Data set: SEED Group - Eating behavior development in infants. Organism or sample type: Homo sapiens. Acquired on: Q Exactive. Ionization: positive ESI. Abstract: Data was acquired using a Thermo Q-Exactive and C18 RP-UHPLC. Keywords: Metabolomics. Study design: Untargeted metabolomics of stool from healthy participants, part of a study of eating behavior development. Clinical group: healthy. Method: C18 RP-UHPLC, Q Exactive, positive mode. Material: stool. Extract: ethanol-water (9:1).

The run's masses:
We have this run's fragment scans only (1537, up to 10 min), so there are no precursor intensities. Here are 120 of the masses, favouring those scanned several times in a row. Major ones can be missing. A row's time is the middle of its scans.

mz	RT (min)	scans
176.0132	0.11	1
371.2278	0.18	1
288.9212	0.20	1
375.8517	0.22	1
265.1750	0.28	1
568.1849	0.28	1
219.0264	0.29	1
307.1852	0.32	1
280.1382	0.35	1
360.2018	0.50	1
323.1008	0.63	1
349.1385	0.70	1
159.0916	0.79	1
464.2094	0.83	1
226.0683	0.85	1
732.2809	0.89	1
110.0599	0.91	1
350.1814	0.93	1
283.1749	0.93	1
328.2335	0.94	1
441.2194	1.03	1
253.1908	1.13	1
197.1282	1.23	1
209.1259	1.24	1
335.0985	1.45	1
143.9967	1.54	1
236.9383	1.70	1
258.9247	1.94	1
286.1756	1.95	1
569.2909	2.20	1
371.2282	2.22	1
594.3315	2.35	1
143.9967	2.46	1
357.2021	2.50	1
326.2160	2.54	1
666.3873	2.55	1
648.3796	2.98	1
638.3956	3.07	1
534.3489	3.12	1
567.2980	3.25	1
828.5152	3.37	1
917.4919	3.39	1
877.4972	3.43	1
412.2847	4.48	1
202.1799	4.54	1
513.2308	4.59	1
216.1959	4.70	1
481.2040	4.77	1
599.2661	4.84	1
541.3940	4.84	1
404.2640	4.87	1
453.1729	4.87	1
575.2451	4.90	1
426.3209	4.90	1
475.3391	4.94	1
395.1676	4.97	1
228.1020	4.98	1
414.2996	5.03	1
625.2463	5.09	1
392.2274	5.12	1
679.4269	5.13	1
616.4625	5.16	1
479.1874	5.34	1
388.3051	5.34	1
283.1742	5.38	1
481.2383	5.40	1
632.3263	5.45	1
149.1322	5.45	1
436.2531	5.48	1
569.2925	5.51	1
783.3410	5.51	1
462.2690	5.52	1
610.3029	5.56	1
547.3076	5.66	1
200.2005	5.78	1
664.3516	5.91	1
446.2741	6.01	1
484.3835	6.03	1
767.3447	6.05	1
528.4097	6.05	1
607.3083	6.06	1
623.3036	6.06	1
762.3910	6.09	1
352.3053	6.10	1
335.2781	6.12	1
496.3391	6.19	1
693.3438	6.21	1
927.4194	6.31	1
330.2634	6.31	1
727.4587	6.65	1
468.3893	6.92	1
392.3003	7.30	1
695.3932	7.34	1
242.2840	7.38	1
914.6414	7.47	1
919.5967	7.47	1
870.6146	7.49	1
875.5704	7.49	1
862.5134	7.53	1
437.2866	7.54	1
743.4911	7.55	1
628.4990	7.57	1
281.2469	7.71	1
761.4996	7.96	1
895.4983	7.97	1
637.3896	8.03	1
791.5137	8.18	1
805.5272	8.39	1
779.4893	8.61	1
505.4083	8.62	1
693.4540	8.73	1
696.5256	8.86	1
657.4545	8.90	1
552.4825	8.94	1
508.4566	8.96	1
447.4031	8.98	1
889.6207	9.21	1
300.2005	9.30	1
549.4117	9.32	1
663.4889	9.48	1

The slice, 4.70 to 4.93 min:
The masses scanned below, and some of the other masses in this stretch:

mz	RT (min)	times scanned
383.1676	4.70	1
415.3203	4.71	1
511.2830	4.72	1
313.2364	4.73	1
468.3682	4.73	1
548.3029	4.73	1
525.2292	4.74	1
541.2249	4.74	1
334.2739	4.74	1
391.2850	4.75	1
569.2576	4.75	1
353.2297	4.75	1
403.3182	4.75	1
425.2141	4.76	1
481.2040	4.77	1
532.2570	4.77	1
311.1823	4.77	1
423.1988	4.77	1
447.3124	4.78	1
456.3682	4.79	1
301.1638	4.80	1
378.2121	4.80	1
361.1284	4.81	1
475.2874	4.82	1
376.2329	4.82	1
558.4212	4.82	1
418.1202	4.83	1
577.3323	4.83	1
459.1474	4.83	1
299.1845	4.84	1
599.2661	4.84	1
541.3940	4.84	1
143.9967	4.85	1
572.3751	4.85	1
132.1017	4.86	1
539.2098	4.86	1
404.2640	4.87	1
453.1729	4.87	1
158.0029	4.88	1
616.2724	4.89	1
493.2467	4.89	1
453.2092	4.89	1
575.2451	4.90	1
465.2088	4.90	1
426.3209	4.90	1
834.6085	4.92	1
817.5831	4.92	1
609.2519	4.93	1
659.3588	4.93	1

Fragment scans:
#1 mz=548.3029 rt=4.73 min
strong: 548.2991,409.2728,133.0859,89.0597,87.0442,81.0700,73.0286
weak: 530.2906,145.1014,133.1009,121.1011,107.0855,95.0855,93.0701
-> Composition C30H46NO6S+; not identified further. A better scan would help confirm this.
Peak assignments: 73.0286 C3H5O2+; 81.0700 C6H9+; 87.0442 C4H7O2+; 93.0701 C7H9+; 95.0855 C7H11+; 107.0855 C8H11+; 121.1011 C9H13+; 145.1014 C11H13+; 409.2728 C27H37O3+; 548.2991 C30H46NO6S+ (precursor)

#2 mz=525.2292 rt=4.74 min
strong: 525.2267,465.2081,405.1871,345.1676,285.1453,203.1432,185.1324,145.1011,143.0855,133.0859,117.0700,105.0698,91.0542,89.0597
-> Neutral losses: C2H4O2 to 465.2081, C6H12O6 to 345.1676. By mass alone: 145.1011 C11H13+, 143.0855 C11H11+, 117.0700 C9H9+, 105.0698 C8H9+, 91.0542 C7H7+, 89.0597 C4H9O2+. Possible markers: 91.0542 (benzyl or tropylium), 89.0597 (polyethylene glycol unit). Ranked ion formulas (unconfirmed): C21H37N2O13+, score 0.48; C24H38NaO11+, score 0.08.

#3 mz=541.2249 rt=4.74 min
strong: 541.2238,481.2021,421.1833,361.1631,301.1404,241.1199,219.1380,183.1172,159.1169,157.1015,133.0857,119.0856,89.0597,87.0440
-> Tentative composition C24H38NaO12+.
Peak assignments: 87.0440 C4H7O2+; 89.0597 C4H9O2+; 119.0856 C9H11+; 157.1015 C12H13+; 159.1169 C12H15+; 183.1172 C14H15+; 219.1380 C14H19O2+; 241.1199 C14H18NaO2+; 301.1404 C16H22NaO4+; 361.1631 C18H26NaO6+; 421.1833 C20H30NaO8+; 481.2021 C22H34NaO10+ (C2H4O2 lost); 541.2238 C24H38NaO12+ (precursor)

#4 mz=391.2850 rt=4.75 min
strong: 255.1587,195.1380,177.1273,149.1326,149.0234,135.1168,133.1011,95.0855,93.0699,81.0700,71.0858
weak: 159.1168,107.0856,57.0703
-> Tentative composition C24H39O4+. A better scan would help confirm this.
Peak assignments: 57.0703 C4H9+; 71.0858 C5H11+; 81.0700 C6H9+; 93.0699 C7H9+; 95.0855 C7H11+; 107.0856 C8H11+; 135.1168 C10H15+; 149.0234 C8H5O3+; 149.1326 C11H17+; 159.1168 C12H15+; 177.1273 C12H17O+; 195.1380 C12H19O2+; 255.1587 C14H23O4+

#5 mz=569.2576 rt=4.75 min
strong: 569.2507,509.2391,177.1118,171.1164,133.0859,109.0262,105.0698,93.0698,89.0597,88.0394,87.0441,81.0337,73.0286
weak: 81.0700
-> By mass alone: 171.1164 C13H15+, 105.0698 C8H9+, 93.0698 C7H9+, 89.0597 C4H9O2+, 88.0394 C3H6NO2+, 87.0441 C4H7O2+, 81.0700 C6H9+, 81.0337 C5H5O+, 73.0286 C3H5O2+. Possible markers: 89.0597 (polyethylene glycol unit).

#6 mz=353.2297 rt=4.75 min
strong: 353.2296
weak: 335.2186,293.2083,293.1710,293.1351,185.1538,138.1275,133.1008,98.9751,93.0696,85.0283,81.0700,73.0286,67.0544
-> Neutral losses: H2O to 335.2186, C2H4O2 to 293.2083. By mass alone: 138.1275 C9H16N+, 93.0696 C7H9+, 85.0283 C4H5O2+, 81.0700 C6H9+, 73.0286 C3H5O2+, 67.0544 C5H7+.

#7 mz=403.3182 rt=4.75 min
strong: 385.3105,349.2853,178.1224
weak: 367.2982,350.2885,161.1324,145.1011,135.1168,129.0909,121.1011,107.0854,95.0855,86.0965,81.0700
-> Neutral losses: 2 H2O to 367.2982. By mass alone: 161.1324 C12H17+, 145.1011 C11H13+, 135.1168 C10H15+, 129.0909 C7H13O2+, 121.1011 C9H13+, 107.0854 C8H11+, 95.0855 C7H11+, 86.0965 C5H12N+, 81.0700 C6H9+.

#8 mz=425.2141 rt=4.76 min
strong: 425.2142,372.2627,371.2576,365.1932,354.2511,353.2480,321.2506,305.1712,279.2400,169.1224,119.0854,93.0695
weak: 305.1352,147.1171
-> Neutral losses: C2H4O2 to 365.1932. By mass alone: 169.1224 C10H17O2+, 147.1171 C11H15+, 119.0854 C9H11+, 93.0695 C7H9+.

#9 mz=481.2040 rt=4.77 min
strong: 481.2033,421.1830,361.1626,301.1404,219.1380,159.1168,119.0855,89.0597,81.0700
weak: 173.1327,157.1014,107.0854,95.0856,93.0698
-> Ion C22H34NaO10+, likely [M+Na]+ of C22H34O10; structure open.
Peak assignments: 81.0700 C6H9+; 89.0597 C4H9O2+; 93.0698 C7H9+; 95.0856 C7H11+; 107.0854 C8H11+; 119.0855 C9H11+; 157.1014 C12H13+; 159.1168 C12H15+; 173.1327 C13H17+; 219.1380 C14H19O2+; 301.1404 C16H22NaO4+; 361.1626 C18H26NaO6+; 421.1830 C20H30NaO8+ (C2H4O2 lost); 481.2033 C22H34NaO10+ (precursor)

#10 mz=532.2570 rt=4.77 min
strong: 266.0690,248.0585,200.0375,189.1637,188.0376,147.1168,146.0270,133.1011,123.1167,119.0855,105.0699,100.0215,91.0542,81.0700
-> Tentative composition C25H42NO9S+.
Peak assignments: 81.0700 C6H9+; 91.0542 C7H7+; 100.0215 C4H6NS+; 105.0699 C8H9+; 119.0855 C9H11+; 123.1167 C9H15+; 146.0270 C5H8NO2S+; 147.1168 C11H15+; 188.0376 C7H10NO3S+; 189.1637 C14H21+; 200.0375 C8H10NO3S+; 248.0585 C9H14NO5S+; 266.0690 C9H16NO6S+

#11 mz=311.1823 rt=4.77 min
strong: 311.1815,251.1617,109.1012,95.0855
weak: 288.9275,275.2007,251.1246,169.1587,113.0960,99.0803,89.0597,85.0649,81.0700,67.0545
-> Ion C15H28NaO5+, likely [M+Na]+ of C15H28O5; structure open. A better scan would help confirm this.
Peak assignments: 67.0545 C5H7+; 81.0700 C6H9+; 85.0649 C5H9O+; 89.0597 C4H9O2+; 95.0855 C7H11+; 99.0803 C6H11O+; 109.1012 C8H13+; 113.0960 C7H13O+; 169.1587 C11H21O+; 251.1246 C12H20NaO4+ (C3H8O lost); 251.1617 C13H24NaO3+ (C2H4O2 lost); 311.1815 C15H28NaO5+ (precursor)

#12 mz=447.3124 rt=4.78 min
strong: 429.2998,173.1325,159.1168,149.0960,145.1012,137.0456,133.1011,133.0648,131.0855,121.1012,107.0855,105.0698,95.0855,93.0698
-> By mass alone: 173.1325 C13H17+, 159.1168 C12H15+, 149.0960 C10H13O+, 145.1012 C11H13+, 137.0456 C5H5N4O+, 131.0855 C10H11+, 121.1012 C9H13+, 107.0855 C8H11+, 105.0698 C8H9+, 95.0855 C7H11+, 93.0698 C7H9+. Ranked ion formulas (unconfirmed): C28H39N4O+, score 0.48.

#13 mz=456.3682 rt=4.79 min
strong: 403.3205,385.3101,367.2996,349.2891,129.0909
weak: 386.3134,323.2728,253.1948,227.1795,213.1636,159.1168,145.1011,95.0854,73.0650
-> Tentatively CC(O)C(O)CCC(C)C1CCC2C3C(O)CC4CC(O)CCC4(C)C3CC(O)C12C or a related isomer (C26H46O5, [M+NH4]+). Class: Steroids and steroid derivatives.
Peak assignments: 73.0650 C4H9O+; 95.0854 C7H11+; 129.0909 C7H13O2+; 145.1011 C11H13+; 159.1168 C12H15+; 213.1636 C16H21+; 227.1795 C17H23+; 323.2728 C24H35+; 367.2996 C26H39O+; 385.3101 C26H41O2+; 403.3205 C26H43O3+ (2 H2O + NH3 lost)
Structure candidates for C26H46O5 [M+NH4]+, most likely first: CC(O)C(O)CCC(C)C1CCC2C3C(O)CC4CC(O)CCC4(C)C3CC(O)C12C, p=22%; CC(CCC(O)CCO)C1CCC2C3C(O)CC4CC(O)CCC4(C)C3CC(O)C12C, p=13%; other, p=65%

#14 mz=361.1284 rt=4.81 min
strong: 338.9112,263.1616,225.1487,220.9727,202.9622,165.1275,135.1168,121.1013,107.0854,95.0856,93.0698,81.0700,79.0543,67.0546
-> Tentative composition C19H21O7+. The call may need more than this one scan.
Peak assignments: 67.0546 C5H7+; 79.0543 C6H7+; 81.0700 C6H9+; 93.0698 C7H9+; 95.0856 C7H11+; 107.0854 C8H11+; 121.1013 C9H13+; 135.1168 C10H15+; 165.1275 C11H17O+

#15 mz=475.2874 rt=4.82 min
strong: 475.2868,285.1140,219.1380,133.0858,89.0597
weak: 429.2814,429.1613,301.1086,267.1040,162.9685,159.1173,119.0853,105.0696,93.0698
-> Neutral losses: CH2O2 to 429.2814. By mass alone: 159.1173 C12H15+, 119.0853 C9H11+, 105.0696 C8H9+, 93.0698 C7H9+, 89.0597 C4H9O2+. Possible markers: 89.0597 (polyethylene glycol unit).

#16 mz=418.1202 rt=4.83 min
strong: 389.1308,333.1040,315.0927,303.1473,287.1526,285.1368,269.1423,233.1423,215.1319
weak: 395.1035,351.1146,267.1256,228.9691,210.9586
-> Likely metal adduct ion.

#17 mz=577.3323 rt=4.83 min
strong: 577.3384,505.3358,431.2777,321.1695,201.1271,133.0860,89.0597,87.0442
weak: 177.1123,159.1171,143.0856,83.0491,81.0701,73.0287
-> By mass alone: 159.1171 C12H15+, 143.0856 C11H11+, 89.0597 C4H9O2+, 87.0442 C4H7O2+, 83.0491 C5H7O+, 81.0701 C6H9+, 73.0287 C3H5O2+. Possible markers: 89.0597 (polyethylene glycol unit). Ranked ion formulas (unconfirmed): C30H50NaO9+, score 0.14.

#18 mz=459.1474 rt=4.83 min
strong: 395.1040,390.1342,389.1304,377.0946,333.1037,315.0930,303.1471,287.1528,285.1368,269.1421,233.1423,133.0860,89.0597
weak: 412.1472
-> By mass alone: 89.0597 C4H9O2+. Possible markers: 89.0597 (polyethylene glycol unit).

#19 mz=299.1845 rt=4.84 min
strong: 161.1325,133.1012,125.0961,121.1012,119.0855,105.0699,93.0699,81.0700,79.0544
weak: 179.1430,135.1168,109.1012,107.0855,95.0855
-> Ion C16H27O5+, likely [M+H]+ of C16H26O5; structure open.
Peak assignments: 79.0544 C6H7+; 81.0700 C6H9+; 93.0699 C7H9+; 95.0855 C7H11+; 105.0699 C8H9+; 107.0855 C8H11+; 109.1012 C8H13+; 119.0855 C9H11+; 121.1012 C9H13+; 125.0961 C8H13O+; 135.1168 C10H15+; 161.1325 C12H17+; 179.1430 C12H19O+

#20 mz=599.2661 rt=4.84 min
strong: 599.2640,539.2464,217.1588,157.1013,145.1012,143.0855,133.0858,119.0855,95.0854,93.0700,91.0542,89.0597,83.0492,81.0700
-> Tentative composition C27H44NaO13+. Another ion of the same compound would help confirm this.
Peak assignments: 81.0700 C6H9+; 83.0492 C5H7O+; 89.0597 C4H9O2+; 91.0542 C7H7+; 93.0700 C7H9+; 95.0854 C7H11+; 119.0855 C9H11+; 143.0855 C11H11+; 145.1012 C11H13+; 157.1013 C12H13+; 217.1588 C15H21O+; 539.2464 C25H40NaO11+ (C2H4O2 lost); 599.2640 C27H44NaO13+ (precursor)

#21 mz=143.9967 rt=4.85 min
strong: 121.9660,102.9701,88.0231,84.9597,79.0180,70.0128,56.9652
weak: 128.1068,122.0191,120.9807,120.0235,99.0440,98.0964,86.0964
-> By mass alone: 79.0180 C5H3O+.

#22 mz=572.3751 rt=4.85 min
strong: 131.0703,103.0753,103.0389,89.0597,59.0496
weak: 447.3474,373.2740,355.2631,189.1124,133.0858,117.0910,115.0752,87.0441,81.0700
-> By mass alone: 131.0703 C6H11O3+, 117.0910 C6H13O2+, 103.0753 C5H11O2+, 103.0389 C4H7O3+, 89.0597 C4H9O2+, 87.0441 C4H7O2+, 81.0700 C6H9+, 59.0496 C3H7O+. Possible markers: 89.0597 (polyethylene glycol unit).

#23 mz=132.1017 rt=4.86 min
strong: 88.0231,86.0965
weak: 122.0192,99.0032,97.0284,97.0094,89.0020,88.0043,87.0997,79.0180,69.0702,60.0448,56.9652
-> Tentatively Leucine, CC(C)CC(N)C(=O)O or a related isomer (C6H13NO2, [M+H]+). Class: Carboxylic acids and derivatives.
Peak assignments: 60.0448 C2H6NO+ (C4H8O lost); 69.0702 C5H9+ (CH5NO2 lost); 86.0965 C5H12N+ (CH2O2 lost)

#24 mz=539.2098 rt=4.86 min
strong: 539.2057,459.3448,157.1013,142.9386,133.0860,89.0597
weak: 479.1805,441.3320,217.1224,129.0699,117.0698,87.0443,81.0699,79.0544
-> Tentative composition C24H36NaO12+. Much of the strong signal is not assigned to this ion.

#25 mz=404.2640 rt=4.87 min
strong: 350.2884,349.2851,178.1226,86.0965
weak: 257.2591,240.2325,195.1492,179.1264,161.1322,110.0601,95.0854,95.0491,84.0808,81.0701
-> Tentative composition C20H38NO7+. A better scan would help confirm this. Much of the strong signal is not assigned to this ion.

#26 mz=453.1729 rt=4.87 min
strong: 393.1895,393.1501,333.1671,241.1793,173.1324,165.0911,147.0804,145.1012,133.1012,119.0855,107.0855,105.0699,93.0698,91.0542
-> Ion C20H30NaO10+, likely [M+Na]+ of C20H30O10; structure open.
Peak assignments: 91.0542 C7H7+; 93.0698 C7H9+; 105.0699 C8H9+; 107.0855 C8H11+; 119.0855 C9H11+; 145.1012 C11H13+; 147.0804 C10H11O+; 165.0911 C10H13O2+; 173.1324 C13H17+; 241.1793 C14H25O3+; 333.1671 C17H26NaO5+; 393.1501 C18H26NaO8+ (C2H4O2 lost)
Structure candidates for C20H30O10 [M+Na]+, most likely first: CC(=O)OC(C)CC(CC(CC1CC(OC(C)=O)CC(=O)O1)OC(C)=O)OC(C)=O, p=22%; CC(=O)OCC1C(COC(C)=O)C(COC(C)=O)C(COC(C)=O)C1COC(C)=O, p=4%; other, p=74%

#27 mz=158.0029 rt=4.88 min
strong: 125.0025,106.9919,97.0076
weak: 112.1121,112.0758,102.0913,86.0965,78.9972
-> Unknown.

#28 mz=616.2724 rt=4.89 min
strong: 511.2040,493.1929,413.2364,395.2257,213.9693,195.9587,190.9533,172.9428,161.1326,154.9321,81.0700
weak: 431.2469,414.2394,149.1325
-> By mass alone: 161.1326 C12H17+, 149.1325 C11H17+, 81.0700 C6H9+.

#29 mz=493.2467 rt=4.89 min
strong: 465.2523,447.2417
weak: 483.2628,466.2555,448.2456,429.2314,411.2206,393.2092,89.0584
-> Neutral losses: CO to 465.2523, CH2O2 to 447.2417.

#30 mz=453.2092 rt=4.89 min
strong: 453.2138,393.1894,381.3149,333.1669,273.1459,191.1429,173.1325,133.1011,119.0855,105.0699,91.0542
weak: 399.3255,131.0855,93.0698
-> Neutral losses: C2H4O2 to 393.1894, C6H12O6 to 273.1459. By mass alone: 173.1325 C13H17+, 131.0855 C10H11+, 119.0855 C9H11+, 105.0699 C8H9+, 93.0698 C7H9+, 91.0542 C7H7+. Possible markers: 91.0542 (benzyl or tropylium). Ranked ion formulas (unconfirmed): C21H34NaO9+, score 0.23.

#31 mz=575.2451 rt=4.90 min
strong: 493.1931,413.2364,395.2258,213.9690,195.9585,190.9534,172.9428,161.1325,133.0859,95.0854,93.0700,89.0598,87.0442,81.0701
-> By mass alone: 161.1325 C12H17+, 95.0854 C7H11+, 93.0700 C7H9+, 89.0598 C4H9O2+, 87.0442 C4H7O2+, 81.0701 C6H9+. Possible markers: 89.0598 (polyethylene glycol unit).

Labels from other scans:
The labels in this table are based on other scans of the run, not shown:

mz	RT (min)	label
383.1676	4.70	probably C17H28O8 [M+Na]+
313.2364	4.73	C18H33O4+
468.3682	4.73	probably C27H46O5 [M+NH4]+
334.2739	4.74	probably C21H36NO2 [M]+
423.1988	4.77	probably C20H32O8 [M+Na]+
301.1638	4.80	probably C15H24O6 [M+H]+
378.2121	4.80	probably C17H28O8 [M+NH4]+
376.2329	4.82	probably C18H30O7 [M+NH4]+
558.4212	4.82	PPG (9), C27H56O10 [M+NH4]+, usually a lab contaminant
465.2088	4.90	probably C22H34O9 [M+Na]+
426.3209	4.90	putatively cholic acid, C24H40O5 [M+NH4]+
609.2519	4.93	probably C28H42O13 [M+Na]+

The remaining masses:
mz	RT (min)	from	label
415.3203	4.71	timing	probably [M+H-2H2O]+ of the molecule that gives 468.3682 (C27H46O5)
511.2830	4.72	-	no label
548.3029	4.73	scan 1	probably C30H46NO6S+
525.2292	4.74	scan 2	no label
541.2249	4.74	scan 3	tentatively C24H38NaO12+
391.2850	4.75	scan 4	tentatively C24H39O4+
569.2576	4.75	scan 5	no label
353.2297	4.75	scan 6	no label
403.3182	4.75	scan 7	no label
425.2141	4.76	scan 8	no label
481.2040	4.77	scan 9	probably C22H34O10 [M+Na]+
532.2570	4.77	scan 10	tentatively C25H42NO9S+
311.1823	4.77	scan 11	probably C15H28O5 [M+Na]+
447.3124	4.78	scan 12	no label
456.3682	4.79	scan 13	tentatively CC(O)C(O)CCC(C)C1CCC2C3C(O)CC4CC(O)CCC4(C)C3CC(O)C12C or an isomer, C26H46O5 [M+NH4]+
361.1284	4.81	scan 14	tentatively C19H21O7+
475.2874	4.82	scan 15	no label
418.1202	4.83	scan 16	probably a metal adduct ion
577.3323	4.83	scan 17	no label
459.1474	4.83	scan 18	no label
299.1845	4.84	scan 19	probably C16H26O5 [M+H]+
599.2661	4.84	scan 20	tentatively C27H44NaO13+
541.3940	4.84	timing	probably [M+H]+ of the molecule that gives 558.4212 (PPG (9)), usually a lab contaminant
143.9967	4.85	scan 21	no label
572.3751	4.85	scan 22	no label
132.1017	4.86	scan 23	tentatively Leucine or an isomer, C6H13NO2 [M+H]+
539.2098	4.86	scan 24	tentatively C24H36NaO12+ (the spectrum may be mixed)
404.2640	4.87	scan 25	tentatively C20H38NO7+ (the spectrum may be mixed)
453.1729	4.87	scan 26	probably C20H30O10 [M+Na]+
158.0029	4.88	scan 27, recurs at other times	no label (perhaps background, or a peak's tail)
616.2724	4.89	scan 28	no label
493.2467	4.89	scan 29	no label
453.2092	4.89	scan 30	no label
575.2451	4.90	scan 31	no label
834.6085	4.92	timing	probably [2M+NH4]+ of the molecule that gives 426.3209 (putatively cholic acid)
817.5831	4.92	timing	probably [2M+H]+ of the molecule that gives 426.3209 (putatively cholic acid)
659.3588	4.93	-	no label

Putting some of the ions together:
- At 4.73 min, 2 masses probably come from one molecule, C27H46O5: 468.3682 [M+NH4]+ and 415.3203 [M+H-2H2O]+.
- At 4.82 min, 2 masses probably come from one molecule, PPG (9) (C27H56O10), usually a lab contaminant: 558.4212 [M+NH4]+ and 541.3940 [M+H]+.
- At 4.90 min, 3 masses probably come from one molecule, putatively cholic acid (C24H40O5): 426.3209 [M+NH4]+, 817.5831 [2M+H]+ and 834.6085 [2M+NH4]+.